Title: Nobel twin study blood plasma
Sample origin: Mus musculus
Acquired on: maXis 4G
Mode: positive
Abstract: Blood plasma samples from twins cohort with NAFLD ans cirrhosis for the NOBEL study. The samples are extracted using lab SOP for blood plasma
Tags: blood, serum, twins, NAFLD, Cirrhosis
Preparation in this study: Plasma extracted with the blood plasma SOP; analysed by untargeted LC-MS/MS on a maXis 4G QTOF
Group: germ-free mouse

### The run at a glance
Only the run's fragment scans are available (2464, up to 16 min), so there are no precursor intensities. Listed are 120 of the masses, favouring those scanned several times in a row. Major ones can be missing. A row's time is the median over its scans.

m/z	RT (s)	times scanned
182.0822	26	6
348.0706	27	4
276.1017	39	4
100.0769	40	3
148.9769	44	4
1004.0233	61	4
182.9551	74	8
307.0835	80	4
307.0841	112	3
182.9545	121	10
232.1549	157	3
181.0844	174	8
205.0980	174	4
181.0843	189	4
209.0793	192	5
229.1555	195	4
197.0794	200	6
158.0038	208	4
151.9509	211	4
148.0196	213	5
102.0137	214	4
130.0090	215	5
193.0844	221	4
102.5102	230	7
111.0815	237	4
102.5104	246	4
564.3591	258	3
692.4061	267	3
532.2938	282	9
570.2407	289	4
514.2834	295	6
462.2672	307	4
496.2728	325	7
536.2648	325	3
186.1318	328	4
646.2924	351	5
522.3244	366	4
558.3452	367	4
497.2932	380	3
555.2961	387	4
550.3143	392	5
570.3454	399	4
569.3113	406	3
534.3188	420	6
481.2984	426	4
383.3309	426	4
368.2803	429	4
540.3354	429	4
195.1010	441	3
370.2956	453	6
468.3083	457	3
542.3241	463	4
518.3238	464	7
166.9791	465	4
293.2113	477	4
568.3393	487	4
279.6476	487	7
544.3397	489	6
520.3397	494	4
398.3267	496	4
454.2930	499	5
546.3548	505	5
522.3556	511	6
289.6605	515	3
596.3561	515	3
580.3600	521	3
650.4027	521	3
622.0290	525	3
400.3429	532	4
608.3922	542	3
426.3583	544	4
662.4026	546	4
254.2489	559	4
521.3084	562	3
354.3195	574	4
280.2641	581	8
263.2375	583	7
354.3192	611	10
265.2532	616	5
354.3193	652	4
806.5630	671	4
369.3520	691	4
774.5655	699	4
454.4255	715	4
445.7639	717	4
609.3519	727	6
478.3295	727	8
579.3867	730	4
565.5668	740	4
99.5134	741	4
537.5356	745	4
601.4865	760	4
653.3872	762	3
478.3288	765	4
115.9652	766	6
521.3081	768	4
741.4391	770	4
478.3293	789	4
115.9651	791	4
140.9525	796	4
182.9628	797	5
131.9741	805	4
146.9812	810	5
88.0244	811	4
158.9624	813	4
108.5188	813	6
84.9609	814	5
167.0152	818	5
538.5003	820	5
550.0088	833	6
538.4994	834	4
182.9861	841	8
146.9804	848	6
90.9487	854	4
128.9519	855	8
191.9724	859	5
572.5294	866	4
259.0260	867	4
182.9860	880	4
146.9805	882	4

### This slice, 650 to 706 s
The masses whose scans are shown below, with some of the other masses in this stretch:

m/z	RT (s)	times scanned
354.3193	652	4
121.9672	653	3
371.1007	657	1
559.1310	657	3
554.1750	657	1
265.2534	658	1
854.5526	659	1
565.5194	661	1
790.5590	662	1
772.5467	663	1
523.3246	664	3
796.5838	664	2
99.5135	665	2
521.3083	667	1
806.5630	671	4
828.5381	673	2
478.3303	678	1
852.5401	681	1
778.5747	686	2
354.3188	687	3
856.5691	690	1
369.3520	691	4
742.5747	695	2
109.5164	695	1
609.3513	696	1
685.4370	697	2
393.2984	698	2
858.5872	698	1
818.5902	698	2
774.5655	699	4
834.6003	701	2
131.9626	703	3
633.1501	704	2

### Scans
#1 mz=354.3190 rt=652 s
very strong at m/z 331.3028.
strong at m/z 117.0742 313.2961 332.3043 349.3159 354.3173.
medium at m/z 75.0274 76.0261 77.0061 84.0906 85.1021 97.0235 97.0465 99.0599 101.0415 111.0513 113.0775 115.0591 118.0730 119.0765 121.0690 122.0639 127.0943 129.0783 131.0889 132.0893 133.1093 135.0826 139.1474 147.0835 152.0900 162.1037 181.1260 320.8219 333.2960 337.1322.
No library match. No confident formula.

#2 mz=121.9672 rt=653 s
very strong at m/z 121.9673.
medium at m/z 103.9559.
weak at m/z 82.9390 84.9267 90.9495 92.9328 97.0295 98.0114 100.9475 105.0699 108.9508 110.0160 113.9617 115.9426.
Reads as inorganic or metal-containing ion.

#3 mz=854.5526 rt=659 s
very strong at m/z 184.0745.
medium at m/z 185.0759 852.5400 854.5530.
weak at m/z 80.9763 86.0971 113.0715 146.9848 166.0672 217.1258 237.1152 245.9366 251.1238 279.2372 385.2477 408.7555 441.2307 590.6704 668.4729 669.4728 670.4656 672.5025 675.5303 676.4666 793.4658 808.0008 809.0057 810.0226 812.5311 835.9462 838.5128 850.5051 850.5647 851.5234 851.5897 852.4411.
Probably PC 38:6;O3, C46H80NO11P, as [M+H]+.
Fragment ions:
  184.0745 = C5H15NO4P+
  854.5530 = precursor

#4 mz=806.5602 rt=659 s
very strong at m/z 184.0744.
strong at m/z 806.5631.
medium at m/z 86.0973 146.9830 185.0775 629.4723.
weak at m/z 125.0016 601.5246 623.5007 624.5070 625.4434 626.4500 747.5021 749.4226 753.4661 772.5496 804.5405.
Probably PC 38:7, C46H78NO8P, as [M+H]+. What was isolated is the M+2 isotope of that ion.

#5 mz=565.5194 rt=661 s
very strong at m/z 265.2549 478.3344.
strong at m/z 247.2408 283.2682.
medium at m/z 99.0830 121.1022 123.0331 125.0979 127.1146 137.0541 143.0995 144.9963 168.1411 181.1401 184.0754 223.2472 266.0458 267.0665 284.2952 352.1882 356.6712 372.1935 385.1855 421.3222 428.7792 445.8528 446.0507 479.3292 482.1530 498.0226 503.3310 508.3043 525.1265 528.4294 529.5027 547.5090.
Composition C36H69O4+; not identified further.

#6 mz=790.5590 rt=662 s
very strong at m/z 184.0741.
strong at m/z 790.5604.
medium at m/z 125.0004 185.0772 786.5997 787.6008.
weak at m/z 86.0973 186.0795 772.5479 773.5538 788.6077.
Likely formula C42H80NO10P ([M+H]+, ion C42H81NO10P+). Class: Glycerophospholipids.
Fragment ions:
  125.0004 = C2H6O4P+
  184.0741 = C5H15NO4P+
  790.5604 = precursor

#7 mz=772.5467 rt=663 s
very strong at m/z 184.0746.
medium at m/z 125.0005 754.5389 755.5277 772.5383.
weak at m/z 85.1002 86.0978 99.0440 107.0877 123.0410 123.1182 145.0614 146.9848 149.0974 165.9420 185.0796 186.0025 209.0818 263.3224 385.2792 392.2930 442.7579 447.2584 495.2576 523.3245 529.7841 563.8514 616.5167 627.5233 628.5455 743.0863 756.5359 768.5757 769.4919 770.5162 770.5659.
Tentatively the lipid PC 34:3;O (C42H78NO9P, [M+H]+).
Fragment ions:
  125.0005 = C2H6O4P+
  184.0746 = C5H15NO4P+
  754.5389 = C42H77NO8P+ loss of H2O
  755.5277 = C42H76O9P+ loss of NH3

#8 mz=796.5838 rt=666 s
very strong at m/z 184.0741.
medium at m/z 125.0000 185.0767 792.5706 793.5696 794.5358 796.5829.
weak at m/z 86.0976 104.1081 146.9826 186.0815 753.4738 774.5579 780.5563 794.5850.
Tentative composition C45H83NO8P+. Class: Glycerophospholipids.
Fragment ions:
  125.0000 = C2H6O4P+
  184.0741 = C5H15NO4P+
  796.5829 = precursor

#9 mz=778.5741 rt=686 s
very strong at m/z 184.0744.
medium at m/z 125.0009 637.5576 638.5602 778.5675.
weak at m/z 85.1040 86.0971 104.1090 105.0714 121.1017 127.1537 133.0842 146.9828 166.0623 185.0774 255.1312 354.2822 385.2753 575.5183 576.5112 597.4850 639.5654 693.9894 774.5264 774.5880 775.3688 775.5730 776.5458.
Composition C45H81NO7P+; not identified further.
Fragment ions:
  125.0009 = C2H6O4P+
  184.0744 = C5H15NO4P+

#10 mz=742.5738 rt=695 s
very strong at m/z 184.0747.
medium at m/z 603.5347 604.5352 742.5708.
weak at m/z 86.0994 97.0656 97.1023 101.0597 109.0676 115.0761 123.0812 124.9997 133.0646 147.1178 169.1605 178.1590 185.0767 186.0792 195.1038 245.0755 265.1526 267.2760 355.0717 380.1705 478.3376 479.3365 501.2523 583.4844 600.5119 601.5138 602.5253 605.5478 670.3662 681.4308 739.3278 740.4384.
ether phosphatidylcholine; PC O-34:3; C42H80NO7P; [M+H]+.
Fragment ions:
  124.9997 = C2H6O4P+
  184.0747 = C5H15NO4P+
  603.5347 = C39H71O4+ loss of C3H10NO3P
  604.5352 = C38H70NO4+ loss of C4H11O3P
  742.5708 = precursor

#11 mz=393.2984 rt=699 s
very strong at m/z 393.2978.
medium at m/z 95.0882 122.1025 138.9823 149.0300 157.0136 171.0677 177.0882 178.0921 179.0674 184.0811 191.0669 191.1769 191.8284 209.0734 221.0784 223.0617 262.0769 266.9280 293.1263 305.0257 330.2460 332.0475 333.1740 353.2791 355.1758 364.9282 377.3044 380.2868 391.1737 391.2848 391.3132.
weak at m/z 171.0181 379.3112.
Tentative composition C22H42NaO4+. This scan alone may not settle the call.

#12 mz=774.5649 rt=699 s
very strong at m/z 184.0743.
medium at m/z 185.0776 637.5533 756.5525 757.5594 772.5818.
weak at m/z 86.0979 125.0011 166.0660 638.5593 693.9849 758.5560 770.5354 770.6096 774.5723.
Tentatively the lipid PC 34:2;O (C42H80NO9P, [M+H]+). This scan alone may not settle the call.
Fragment ions:
  184.0743 = C5H15NO4P+
  637.5533 = C36H78O6P+ loss of C6H3NO3
  774.5723 = precursor

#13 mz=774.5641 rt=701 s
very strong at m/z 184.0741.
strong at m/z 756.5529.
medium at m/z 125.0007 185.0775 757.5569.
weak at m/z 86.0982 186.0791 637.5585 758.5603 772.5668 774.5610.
Tentatively the lipid PC 34:2;O (C42H80NO9P, [M+H]+). This scan alone may not settle the call.
Fragment ions:
  125.0007 = C2H6O4P+
  184.0741 = C5H15NO4P+
  774.5610 = precursor

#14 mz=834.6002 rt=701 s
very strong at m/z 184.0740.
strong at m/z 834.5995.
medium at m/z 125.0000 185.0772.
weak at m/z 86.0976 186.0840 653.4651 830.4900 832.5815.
Level 3: PC 40:6 | C48H84NO8P | [M+H]+.
Fragment ions:
  125.0000 = C2H6O4P+
  184.0740 = C5H15NO4P+
  834.5995 = precursor

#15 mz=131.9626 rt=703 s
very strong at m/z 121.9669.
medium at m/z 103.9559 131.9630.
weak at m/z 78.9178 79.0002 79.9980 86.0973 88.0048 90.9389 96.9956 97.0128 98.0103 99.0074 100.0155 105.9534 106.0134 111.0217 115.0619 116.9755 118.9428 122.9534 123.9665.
Reads as inorganic or metal-containing ion.

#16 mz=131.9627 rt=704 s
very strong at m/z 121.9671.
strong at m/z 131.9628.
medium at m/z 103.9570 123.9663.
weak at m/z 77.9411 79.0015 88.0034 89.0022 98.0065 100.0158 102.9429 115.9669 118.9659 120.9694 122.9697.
Reads as inorganic or metal-containing ion.

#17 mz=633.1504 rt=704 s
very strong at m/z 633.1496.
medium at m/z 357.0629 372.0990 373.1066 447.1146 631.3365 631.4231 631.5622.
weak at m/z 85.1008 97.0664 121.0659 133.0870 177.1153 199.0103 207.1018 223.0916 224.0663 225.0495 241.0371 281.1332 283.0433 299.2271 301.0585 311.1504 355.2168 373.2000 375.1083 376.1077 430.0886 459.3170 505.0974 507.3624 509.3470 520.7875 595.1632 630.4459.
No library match. No confident formula.

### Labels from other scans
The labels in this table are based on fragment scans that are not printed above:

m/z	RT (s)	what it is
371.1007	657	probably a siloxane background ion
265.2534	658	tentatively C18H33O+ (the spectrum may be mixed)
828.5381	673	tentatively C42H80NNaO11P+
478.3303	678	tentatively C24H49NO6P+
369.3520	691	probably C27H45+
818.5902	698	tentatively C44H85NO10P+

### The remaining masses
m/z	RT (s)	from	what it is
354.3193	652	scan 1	unlabelled
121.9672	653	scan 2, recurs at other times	probably an inorganic or metal-containing ion (perhaps background, or a peak's tail)
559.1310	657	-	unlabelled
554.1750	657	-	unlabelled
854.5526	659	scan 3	likely PC 38:6;O3, C46H80NO11P [M+H]+
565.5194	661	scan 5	probably C36H69O4+
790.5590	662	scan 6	probably C42H80NO10P [M+H]+
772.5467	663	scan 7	tentatively PC 34:3;O, C42H78NO9P [M+H]+
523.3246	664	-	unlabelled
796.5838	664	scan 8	tentatively C45H83NO8P+
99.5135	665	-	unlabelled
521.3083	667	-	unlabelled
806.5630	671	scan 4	perhaps an isotope peak of C46H79NO8P+
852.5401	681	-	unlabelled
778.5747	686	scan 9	C45H81NO7P+
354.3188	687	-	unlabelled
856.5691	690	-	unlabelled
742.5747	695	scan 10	PC O-34:3, C42H80NO7P [M+H]+
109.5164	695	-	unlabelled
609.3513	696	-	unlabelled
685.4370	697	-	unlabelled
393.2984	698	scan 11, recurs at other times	tentatively C22H42NaO4+ (perhaps background, or a peak's tail)
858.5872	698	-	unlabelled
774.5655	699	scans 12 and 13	tentatively PC 34:2;O, C42H80NO9P [M+H]+
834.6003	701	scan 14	PC 40:6, C48H84NO8P [M+H]+
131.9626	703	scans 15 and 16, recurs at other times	probably an inorganic or metal-containing ion (perhaps background, or a peak's tail)
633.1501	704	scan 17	unlabelled